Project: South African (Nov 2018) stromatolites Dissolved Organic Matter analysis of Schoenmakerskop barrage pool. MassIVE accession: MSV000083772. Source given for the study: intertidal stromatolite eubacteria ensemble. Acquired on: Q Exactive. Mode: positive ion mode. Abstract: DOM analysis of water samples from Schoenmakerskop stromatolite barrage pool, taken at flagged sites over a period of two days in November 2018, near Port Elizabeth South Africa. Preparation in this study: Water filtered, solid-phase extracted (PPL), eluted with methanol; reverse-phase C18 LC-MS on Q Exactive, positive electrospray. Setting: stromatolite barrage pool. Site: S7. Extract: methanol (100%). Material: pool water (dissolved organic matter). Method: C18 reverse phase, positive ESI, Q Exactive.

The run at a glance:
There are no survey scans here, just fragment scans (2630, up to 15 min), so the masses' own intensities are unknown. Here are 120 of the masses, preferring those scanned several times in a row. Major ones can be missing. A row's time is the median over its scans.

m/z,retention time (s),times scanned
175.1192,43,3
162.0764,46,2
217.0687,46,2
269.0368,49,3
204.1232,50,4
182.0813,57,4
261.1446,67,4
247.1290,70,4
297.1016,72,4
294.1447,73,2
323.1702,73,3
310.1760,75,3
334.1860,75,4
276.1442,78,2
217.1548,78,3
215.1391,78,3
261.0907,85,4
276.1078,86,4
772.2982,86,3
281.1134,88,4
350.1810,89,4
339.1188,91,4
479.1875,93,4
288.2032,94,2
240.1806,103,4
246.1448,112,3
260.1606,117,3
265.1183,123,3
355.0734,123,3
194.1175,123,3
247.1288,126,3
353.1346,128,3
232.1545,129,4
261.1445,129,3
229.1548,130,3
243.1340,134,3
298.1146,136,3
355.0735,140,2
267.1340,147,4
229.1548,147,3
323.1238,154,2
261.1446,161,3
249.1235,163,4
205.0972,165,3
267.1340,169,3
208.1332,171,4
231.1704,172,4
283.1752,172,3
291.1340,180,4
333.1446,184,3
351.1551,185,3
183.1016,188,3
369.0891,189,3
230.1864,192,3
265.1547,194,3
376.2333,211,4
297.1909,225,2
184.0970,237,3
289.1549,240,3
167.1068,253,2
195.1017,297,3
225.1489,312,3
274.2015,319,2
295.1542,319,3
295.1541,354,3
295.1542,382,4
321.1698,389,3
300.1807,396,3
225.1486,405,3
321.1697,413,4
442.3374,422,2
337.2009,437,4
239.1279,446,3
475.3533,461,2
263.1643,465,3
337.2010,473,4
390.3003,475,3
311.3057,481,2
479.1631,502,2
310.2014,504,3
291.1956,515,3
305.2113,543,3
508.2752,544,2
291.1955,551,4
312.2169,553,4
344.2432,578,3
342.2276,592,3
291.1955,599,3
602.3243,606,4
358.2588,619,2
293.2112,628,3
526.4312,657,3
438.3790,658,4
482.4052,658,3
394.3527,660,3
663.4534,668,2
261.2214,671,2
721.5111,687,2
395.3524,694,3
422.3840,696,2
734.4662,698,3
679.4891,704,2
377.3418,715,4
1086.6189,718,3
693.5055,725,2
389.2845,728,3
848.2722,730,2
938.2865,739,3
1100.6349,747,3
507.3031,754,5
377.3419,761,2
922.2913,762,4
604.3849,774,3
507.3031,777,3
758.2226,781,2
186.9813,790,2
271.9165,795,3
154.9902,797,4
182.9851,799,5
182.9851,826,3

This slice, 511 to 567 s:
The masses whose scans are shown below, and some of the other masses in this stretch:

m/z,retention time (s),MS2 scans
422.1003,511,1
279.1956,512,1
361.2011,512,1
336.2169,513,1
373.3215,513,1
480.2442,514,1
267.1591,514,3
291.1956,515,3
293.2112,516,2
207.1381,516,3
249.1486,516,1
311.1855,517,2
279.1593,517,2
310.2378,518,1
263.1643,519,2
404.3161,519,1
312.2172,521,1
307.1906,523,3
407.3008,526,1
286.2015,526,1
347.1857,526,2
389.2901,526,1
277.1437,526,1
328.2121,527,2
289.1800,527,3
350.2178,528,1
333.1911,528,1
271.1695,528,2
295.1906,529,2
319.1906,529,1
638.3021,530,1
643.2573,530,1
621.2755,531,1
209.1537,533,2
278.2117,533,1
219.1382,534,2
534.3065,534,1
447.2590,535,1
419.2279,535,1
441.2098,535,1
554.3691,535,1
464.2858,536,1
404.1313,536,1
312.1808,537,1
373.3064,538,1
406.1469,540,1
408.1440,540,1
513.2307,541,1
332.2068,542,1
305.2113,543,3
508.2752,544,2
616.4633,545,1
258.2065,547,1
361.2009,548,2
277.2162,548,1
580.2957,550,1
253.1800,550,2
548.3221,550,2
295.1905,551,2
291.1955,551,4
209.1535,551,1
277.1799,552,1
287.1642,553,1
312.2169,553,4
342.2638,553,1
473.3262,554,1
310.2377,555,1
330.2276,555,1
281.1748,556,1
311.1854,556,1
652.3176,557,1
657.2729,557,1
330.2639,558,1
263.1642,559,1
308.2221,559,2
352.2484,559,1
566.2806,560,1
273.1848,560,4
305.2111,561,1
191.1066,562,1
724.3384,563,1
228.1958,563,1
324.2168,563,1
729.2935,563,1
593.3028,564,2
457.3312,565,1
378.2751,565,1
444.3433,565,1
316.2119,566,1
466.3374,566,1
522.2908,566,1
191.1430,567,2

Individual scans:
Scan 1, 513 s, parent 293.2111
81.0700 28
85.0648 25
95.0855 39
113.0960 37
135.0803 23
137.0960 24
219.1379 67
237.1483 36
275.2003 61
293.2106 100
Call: Fragments: 275.2003 C18H27O2+, 237.1483 C14H21O3+, 219.1379 C14H19O2+, 113.0960 C7H13O+, 95.0855 C7H11+, 81.0700 C6H9+. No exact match. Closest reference: 7-methylidene-10-oxo-4-propan-2-ylundec-5-enoic acid, C=C(C=CC(CCC(=O)O)C(C)C)CCC(C)=O ([M+H-H2O]+ 235.1693), shifted by +58.0419 (+C3H6O). 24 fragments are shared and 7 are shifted. That gives C18H29O3+. The link is tentative.

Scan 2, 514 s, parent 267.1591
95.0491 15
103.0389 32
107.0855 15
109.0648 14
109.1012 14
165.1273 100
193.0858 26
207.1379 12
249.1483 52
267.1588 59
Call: Ion formula C15H23O4+; adduct and structure open. Confidence 1.00.

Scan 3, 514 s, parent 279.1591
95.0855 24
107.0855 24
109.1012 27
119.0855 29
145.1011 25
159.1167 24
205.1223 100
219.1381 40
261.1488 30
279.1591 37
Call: Assigned product ions: 261.1488 C16H21O3+, 219.1381 C14H19O2+, 205.1223 C13H17O2+, 119.0855 C9H11+. Likely formula C16H22O4 ([M+H]+, ion C16H23O4+). Confidence 0.71.

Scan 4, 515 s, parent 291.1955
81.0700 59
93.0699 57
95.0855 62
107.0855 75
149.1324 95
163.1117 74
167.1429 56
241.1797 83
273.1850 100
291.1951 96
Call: Assigned ions: 273.1850 C18H25O2+, 241.1797 C14H25O3+, 149.1324 C11H17+. Ion formula C18H27O3+; adduct and structure open. Confidence 0.99.

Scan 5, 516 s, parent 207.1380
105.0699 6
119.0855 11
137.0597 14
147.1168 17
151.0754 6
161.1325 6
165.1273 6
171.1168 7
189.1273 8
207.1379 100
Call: Fragments: 189.1273 C13H17O+, 171.1168 C13H15+, 151.0754 C9H11O2+, 147.1168 C11H15+, 137.0597 C8H9O2+, 119.0855 C9H11+. Likely formula C13H18O2 ([M+H]+, ion C13H19O2+). Confidence 0.74.

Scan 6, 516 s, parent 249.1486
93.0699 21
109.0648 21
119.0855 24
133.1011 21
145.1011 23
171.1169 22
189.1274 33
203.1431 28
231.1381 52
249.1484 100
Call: Fragments: 231.1381 C15H19O2+, 203.1431 C14H19O+, 189.1274 C13H17O+, 171.1169 C13H15+, 119.0855 C9H11+, 93.0699 C7H9+. Ion formula C15H21O3+; adduct and structure open. Confidence 1.00.

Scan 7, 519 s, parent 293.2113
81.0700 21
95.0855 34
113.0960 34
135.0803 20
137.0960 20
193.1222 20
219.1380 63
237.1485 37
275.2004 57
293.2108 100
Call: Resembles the [M+H-H2O]+ spectrum of 7-methylidene-10-oxo-4-propan-2-ylundec-5-enoic acid (C=C(C=CC(CCC(=O)O)C(C)C)CCC(C)=O, m/z 235.1693); the precursor differs by +C3H6O. (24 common, 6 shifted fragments) That gives C18H29O3+. Treat the relationship as a lead only.

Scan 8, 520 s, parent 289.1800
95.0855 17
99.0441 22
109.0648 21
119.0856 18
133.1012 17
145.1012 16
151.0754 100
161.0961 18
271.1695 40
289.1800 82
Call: Fragments: 271.1695 C18H23O2+, 151.0754 C9H11O2+, 99.0441 C5H7O2+. Ion formula C18H25O3+; adduct and structure open. Confidence 1.00.

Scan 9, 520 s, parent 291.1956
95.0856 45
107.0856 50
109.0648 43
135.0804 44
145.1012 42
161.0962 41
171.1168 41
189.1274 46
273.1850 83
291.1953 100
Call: Fragments: 273.1850 C18H25O2+, 189.1274 C13H17O+, 107.0856 C8H11+, 95.0856 C7H11+. Ion formula C18H27O3+; adduct and structure open. Confidence 1.00.

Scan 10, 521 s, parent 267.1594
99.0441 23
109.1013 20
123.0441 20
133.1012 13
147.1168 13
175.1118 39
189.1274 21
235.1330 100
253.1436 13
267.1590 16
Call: Peaks explained: 235.1330 C14H19O3+, 175.1118 C12H15O+, 99.0441 C5H7O2+. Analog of Methyl jasmonate (CCC=CCC1C(=O)CCC1CC(=O)OC); mass difference +42.0106, +C2H2O. (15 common, 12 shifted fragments) Ion C15H23O4+, neutral C15H22O4. Treat the relationship as a lead only.

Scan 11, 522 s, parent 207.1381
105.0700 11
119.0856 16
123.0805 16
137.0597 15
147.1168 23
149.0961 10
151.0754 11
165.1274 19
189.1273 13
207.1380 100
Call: Peaks explained: 189.1273 C13H17O+, 165.1274 C11H17O+, 151.0754 C9H11O2+, 147.1168 C11H15+, 137.0597 C8H9O2+, 119.0856 C9H11+. Ion formula C13H19O2+; adduct and structure open. Confidence 1.00.

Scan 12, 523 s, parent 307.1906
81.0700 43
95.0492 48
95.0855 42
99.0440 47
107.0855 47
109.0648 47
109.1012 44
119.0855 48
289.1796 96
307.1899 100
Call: Assigned ions: 289.1796 C18H25O3+, 119.0855 C9H11+, 95.0492 C6H7O+. Ion formula C18H27O4+; adduct and structure open. Confidence 1.00.

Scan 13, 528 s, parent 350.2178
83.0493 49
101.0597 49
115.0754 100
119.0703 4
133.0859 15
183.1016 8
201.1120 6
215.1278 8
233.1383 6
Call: Likely formula C16H28O7 ([M+NH4]+, ion C16H32NO7+). Confidence 0.99.

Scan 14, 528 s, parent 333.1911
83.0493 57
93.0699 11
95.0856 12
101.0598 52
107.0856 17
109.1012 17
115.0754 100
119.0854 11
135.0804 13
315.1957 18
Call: Comes out with scan 13, and together they fit one molecule, C16H28O7, as [M+NH4]+ there and [M+H]+ here. That would make the ion C16H29O7+.

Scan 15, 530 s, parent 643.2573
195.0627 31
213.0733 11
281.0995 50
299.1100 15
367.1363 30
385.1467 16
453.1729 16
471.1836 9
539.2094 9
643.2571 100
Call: Fragments: 281.0995 C12H18NaO6+, 195.0627 C8H12NaO4+. Likely CC(O)CC(=O)OC(C)CC(=O)OC(C)CC(=O)OC(C)CC(=O)OC(C)CC(=O)OC(C)CC(=O)OC(C)CC(=O)O (C28H44O15, [M+Na]+). Confidence 0.80. Class: Carboxylic acids and derivatives.
Structure candidates for C28H44O15 [M+Na]+, most likely first:
CC(O)CC(=O)OC(C)CC(=O)OC(C)CC(=O)OC(C)CC(=O)OC(C)CC(=O)OC(C)CC(=O)OC(C)CC(=O)O: 0.80
other: 0.20

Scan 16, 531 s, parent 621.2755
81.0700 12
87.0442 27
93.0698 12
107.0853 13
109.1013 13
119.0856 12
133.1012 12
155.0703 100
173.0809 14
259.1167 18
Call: Comes out with scan 15, and together they fit one molecule, C28H44O15, as [M+Na]+ there and [M+H]+ here. So this ion is probably C28H45O15+.

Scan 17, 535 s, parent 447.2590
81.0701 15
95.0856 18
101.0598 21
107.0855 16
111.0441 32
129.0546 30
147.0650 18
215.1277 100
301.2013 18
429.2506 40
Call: Losses from the precursor: C6H10O4 to 301.2013. Fragments: 215.1277 C11H19O4+, 129.0546 C6H9O3+, 111.0441 C6H7O2+, 101.0598 C5H9O2+. Likely formula C22H38O9 ([M+H]+, ion C22H39O9+). Confidence 0.88.
Structure candidates for C22H38O9 [M+H]+, most likely first:
CC(C)(COCC(C)(C)COC(=O)CCCCC(=O)O)COC(=O)CCCCC(=O)O (in silico): 0.14
CC(C)(CCOC(=O)CCCCC(=O)O)OCCC(C)(C)OC(=O)CCCCC(=O)O: 0.05
other: 0.81

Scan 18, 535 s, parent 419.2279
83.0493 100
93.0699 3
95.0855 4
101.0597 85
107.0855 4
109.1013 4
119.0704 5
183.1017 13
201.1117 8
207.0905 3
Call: Tentative composition C20H35O9+. This ion alone may not settle the call. Confidence 0.84.

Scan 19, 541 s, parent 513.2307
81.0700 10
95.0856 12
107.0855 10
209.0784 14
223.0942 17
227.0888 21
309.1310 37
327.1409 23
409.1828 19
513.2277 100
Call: Likely formula C23H38O11 ([M+Na]+, ion C23H38NaO11+). Confidence 0.92. Class: Carboxylic acids and derivatives. This ion alone may not settle the call.

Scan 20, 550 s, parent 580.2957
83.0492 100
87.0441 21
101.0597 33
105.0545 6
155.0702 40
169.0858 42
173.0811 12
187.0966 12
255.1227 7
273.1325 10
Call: Assigned ions: 169.0858 C9H13O3+, 155.0702 C8H11O3+, 101.0597 C5H9O2+, 83.0492 C5H7O+. Likely formula C26H42O13 ([M+NH4]+, ion C26H46NO13+). Confidence 0.96. Class: Carboxylic acids and derivatives.

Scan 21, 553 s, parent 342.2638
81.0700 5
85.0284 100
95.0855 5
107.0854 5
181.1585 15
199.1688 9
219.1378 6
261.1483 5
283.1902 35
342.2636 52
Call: Assigned ions: 283.1902 C16H27O4+, 199.1688 C12H23O2+, 181.1585 C12H21O+, 85.0284 C4H5O2+. Level 3: CAR 12:1 | C19H35NO4 | [M+H]+.

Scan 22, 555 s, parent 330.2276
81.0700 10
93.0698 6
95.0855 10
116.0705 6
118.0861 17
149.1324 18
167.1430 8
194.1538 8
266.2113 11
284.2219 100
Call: Assigned ions: 284.2219 C16H30NO3+, 149.1324 C11H17+, 118.0861 C5H12NO2+. Likely formula C17H31NO5 ([M+H]+, ion C17H32NO5+). Confidence 0.97. Class: Carboxylic acids and derivatives.

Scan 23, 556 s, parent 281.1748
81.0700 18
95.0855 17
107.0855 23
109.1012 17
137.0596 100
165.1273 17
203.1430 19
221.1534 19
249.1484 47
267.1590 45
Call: Likely formula C16H24O4 ([M+H]+, ion C16H25O4+). Confidence 0.84.

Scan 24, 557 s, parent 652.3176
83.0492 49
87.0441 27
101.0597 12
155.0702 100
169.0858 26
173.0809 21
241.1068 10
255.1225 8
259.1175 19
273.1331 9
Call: Assigned product ions: 259.1175 C12H19O6+, 173.0809 C8H13O4+, 169.0858 C9H13O3+, 155.0702 C8H11O3+, 87.0441 C4H7O2+, 83.0492 C5H7O+. Likely formula C29H46O15 ([M+NH4]+, ion C29H50NO15+). Confidence 0.99. Class: Carboxylic acids and derivatives.

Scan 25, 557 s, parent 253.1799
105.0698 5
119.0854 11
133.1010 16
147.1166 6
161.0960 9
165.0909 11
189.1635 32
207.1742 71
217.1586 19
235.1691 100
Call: Assigned product ions: 235.1691 C15H23O2+, 207.1742 C14H23O+, 189.1635 C14H21+. Likely formula C15H24O3 ([M+H]+, ion C15H25O3+). Confidence 0.92.

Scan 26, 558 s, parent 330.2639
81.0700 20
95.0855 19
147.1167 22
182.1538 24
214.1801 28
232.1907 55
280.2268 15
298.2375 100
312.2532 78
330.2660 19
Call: Likely formula C18H35NO4 ([M+H]+, ion C18H36NO4+). Confidence 0.96.

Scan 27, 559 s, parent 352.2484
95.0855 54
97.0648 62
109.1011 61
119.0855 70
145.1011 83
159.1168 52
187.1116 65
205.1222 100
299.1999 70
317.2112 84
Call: Fragments: 317.2112 C20H29O3+, 299.1999 C20H27O2+, 205.1222 C13H17O2+, 119.0855 C9H11+. Likely formula C20H30O4 ([M+NH4]+, ion C20H34NO4+). Confidence 0.93.

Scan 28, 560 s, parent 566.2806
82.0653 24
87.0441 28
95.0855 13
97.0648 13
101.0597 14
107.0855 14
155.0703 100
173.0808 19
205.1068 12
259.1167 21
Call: Assigned ions: 259.1167 C12H19O6+, 173.0808 C8H13O4+, 155.0703 C8H11O3+, 87.0441 C4H7O2+. Ion formula C25H44NO13+; adduct and structure open. Confidence 0.98. Class: Carboxylic acids and derivatives.

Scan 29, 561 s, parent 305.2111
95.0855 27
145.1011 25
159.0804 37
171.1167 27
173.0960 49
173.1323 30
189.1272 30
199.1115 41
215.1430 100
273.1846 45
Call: Ion formula C19H29O3+; adduct and structure open. Confidence 1.00.

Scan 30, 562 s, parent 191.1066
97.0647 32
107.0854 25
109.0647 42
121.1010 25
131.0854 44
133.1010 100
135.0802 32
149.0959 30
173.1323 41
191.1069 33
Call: Fragments: 131.0854 C10H11+, 109.0647 C7H9O+, 97.0647 C6H9O+. Ion formula C12H15O2+; adduct and structure open. Confidence 1.00.

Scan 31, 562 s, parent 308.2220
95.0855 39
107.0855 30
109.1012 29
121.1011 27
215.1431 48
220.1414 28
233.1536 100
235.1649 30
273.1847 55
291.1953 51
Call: Assigned product ions: 273.1847 C18H25O2+, 233.1536 C15H21O2+. Ion formula C18H30NO3+; adduct and structure open. Confidence 0.99.

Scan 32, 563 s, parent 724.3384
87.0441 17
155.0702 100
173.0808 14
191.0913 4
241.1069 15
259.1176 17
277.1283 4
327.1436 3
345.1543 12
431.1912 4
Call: Peaks explained: 259.1176 C12H19O6+, 155.0702 C8H11O3+, 87.0441 C4H7O2+. Likely formula C32H50O17 ([M+NH4]+, ion C32H54NO17+). Confidence 1.00. Class: Carboxylic acids and derivatives.
Structure candidates for C32H50O17 [M+NH4]+, most likely first:
CC(O)CC(=O)OC(C)CC(=O)OC(C)CC(=O)OC(C)CC(=O)OC(C)CC(=O)OC(C)CC(=O)OC(C)CC(=O)OC(C)CC(=O)O (in silico): 0.24
other: 0.76

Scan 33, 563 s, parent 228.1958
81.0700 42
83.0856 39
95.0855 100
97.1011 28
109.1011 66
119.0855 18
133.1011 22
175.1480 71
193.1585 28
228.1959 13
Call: Peaks explained: 175.1480 C13H19+, 109.1011 C8H13+, 95.0855 C7H11+. Ion formula C13H26NO2+; adduct and structure open. Confidence 1.00. Class: Fatty Acyls.

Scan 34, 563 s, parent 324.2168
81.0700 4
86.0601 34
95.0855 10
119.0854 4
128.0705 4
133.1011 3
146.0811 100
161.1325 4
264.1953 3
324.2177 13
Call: Assigned ions: 146.0811 C6H12NO3+, 128.0705 C6H10NO2+, 95.0855 C7H11+, 86.0601 C4H8NO+. Likely formula C18H29NO4 ([M+H]+, ion C18H30NO4+). Confidence 0.86.

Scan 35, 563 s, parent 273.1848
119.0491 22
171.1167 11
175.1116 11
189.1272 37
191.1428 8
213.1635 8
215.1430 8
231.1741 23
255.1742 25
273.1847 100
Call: Fragments: 255.1742 C18H23O+, 231.1741 C16H23O+, 189.1272 C13H17O+. Ion formula C18H25O2+; adduct and structure open. Confidence 0.99.

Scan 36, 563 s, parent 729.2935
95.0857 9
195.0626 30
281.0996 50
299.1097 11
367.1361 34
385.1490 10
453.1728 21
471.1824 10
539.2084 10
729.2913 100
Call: Elutes with scan 32, and the two masses fit one molecule, C32H50O17, as [M+NH4]+ there and [M+Na]+ here. That would make the ion C32H50NaO17+.
Structure candidates for C32H50O17 [M+Na]+, most likely first:
CC(O)CC(=O)OC(C)CC(=O)OC(C)CC(=O)OC(C)CC(=O)OC(C)CC(=O)OC(C)CC(=O)OC(C)CC(=O)OC(C)CC(=O)O (in silico): 0.21
CCC(O)C(=O)OC(CC)C(=O)OC(CC)C(=O)OC(CC)C(=O)OC(CC)C(=O)OC(CC)C(=O)OC(CC)C(=O)OC(CC)C(=O)O: 0.07
other: 0.72

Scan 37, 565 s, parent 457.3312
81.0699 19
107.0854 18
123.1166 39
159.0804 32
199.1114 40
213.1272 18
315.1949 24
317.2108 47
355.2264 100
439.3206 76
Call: Fragment formulas: 439.3206 C29H43O3+, 355.2264 C23H31O3+, 317.2108 C20H29O3+, 199.1114 C14H15O+, 159.0804 C11H11O+, 123.1166 C9H15+. Ion formula C29H45O4+; adduct and structure open. Confidence 1.00.

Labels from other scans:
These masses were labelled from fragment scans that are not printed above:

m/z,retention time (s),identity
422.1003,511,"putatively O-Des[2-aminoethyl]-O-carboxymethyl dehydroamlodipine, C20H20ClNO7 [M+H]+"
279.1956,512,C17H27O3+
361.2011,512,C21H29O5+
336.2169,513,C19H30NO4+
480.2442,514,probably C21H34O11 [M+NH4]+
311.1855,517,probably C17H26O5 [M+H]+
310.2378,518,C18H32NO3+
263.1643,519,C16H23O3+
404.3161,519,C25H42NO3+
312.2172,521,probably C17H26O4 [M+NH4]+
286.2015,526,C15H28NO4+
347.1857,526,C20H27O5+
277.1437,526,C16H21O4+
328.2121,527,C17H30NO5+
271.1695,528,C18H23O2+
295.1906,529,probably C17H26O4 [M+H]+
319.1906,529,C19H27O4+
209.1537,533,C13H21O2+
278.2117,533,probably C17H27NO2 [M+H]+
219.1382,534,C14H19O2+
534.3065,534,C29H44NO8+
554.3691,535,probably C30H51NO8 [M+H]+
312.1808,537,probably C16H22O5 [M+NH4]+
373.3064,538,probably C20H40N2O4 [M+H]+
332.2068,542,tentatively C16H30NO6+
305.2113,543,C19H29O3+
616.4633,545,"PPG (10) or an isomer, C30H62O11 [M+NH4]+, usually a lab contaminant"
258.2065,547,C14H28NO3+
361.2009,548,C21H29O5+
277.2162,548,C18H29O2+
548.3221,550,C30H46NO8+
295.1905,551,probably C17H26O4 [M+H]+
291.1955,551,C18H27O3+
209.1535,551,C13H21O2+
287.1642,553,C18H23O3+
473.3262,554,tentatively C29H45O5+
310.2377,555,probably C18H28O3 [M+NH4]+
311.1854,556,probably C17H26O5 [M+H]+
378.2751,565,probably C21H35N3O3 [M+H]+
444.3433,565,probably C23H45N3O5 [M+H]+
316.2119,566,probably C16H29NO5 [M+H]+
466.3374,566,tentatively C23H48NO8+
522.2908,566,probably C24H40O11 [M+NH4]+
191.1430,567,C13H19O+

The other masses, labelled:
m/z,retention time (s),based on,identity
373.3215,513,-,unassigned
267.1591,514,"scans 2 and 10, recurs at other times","C15H23O4+ (perhaps background, or a peak's tail)"
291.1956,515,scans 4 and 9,C18H27O3+
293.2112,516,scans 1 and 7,C18H29O3+
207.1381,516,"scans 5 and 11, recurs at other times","probably C13H18O2 [M+H]+ (perhaps background, or a peak's tail)"
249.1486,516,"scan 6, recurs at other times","C15H21O3+ (perhaps background, or a peak's tail)"
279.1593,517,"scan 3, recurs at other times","probably C16H22O4 [M+H]+ (perhaps background, or a peak's tail)"
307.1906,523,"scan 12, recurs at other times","C18H27O4+ (perhaps background, or a peak's tail)"
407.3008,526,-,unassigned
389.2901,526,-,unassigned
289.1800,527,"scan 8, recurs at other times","C18H25O3+ (perhaps background, or a peak's tail)"
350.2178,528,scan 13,probably C16H28O7 [M+NH4]+
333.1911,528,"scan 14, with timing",probably [M+H]+ of the molecule that gives 350.2178 (C16H28O7)
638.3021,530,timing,"probably [M+NH4]+ of the molecule that gives 643.2573 (C28H44O15), usually a lab contaminant"
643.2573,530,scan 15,"likely CC(O)CC(=O)OC(C)CC(=O)OC(C)CC(=O)OC(C)CC(=O)OC(C)CC(=O)OC(C)CC(=O)OC(C)CC(=O)O, C28H44O15 [M+Na]+, usually a lab contaminant"
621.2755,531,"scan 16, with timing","probably [M+H]+ of the molecule that gives 643.2573 (C28H44O15), usually a lab contaminant"
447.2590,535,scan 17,probably C22H38O9 [M+H]+
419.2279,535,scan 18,tentatively C20H35O9+
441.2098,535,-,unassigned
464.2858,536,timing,probably [M+NH4]+ of the molecule that gives 447.2590 (C22H38O9)
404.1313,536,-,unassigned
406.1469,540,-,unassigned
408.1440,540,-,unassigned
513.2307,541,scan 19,probably C23H38O11 [M+Na]+
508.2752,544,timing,probably [M+NH4]+ of the molecule that gives 513.2307 (C23H38O11)
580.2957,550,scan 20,probably C26H42O13 [M+NH4]+
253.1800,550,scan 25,probably C15H24O3 [M+H]+
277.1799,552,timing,probably [M+H-H2O]+ of the molecule that gives 295.1905 (C17H26O4)
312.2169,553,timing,probably [M+H-H2O]+ of the molecule that gives 330.2276 (C17H31NO5)
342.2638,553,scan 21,"CAR 12:1, C19H35NO4 [M+H]+"
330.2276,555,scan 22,probably C17H31NO5 [M+H]+
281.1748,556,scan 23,probably C16H24O4 [M+H]+
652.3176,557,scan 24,probably C29H46O15 [M+NH4]+
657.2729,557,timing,probably [M+Na]+ of the molecule that gives 652.3176 (C29H46O15)
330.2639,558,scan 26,probably C18H35NO4 [M+H]+
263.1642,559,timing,probably [M+H-H2O]+ of the molecule that gives 281.1748 (C16H24O4)
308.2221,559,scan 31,C18H30NO3+
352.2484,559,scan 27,probably C20H30O4 [M+NH4]+
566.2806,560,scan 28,C25H44NO13+
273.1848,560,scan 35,C18H25O2+
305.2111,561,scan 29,C19H29O3+
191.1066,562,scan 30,C12H15O2+
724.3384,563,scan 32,probably C32H50O17 [M+NH4]+
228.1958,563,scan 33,C13H26NO2+
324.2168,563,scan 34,probably C18H29NO4 [M+H]+
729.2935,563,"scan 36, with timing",probably [M+Na]+ of the molecule that gives 724.3384 (C32H50O17)
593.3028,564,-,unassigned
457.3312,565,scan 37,C29H45O4+

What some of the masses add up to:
- At 528 s, 2 masses probably come from one molecule, C16H28O7: 350.2178 [M+NH4]+ and 333.1911 [M+H]+.
- At 530 s, 3 masses probably come from one molecule, likely CC(O)CC(=O)OC(C)CC(=O)OC(C)CC(=O)OC(C)CC(=O)OC(C)CC(=O)OC(C)CC(=O)OC(C)CC(=O)O (C28H44O15), usually a lab contaminant: 643.2573 [M+Na]+, 621.2755 [M+H]+ and 638.3021 [M+NH4]+.
- At 535 s, 2 masses probably come from one molecule, C22H38O9: 447.2590 [M+H]+ and 464.2858 [M+NH4]+.
- At 541 s, 2 masses probably come from one molecule, C23H38O11: 513.2307 [M+Na]+ and 508.2752 [M+NH4]+.
- At 551 s, 2 masses probably come from one molecule, C17H26O4: 295.1905 [M+H]+ and 277.1799 [M+H-H2O]+.
- At 555 s, 2 masses probably come from one molecule, C17H31NO5: 330.2276 [M+H]+ and 312.2169 [M+H-H2O]+.
- At 556 s, 2 masses probably come from one molecule, C16H24O4: 281.1748 [M+H]+ and 263.1642 [M+H-H2O]+.
- At 557 s, 2 masses probably come from one molecule, C29H46O15: 652.3176 [M+NH4]+ and 657.2729 [M+Na]+.
- At 563 s, 2 masses probably come from one molecule, C32H50O17: 724.3384 [M+NH4]+ and 729.2935 [M+Na]+.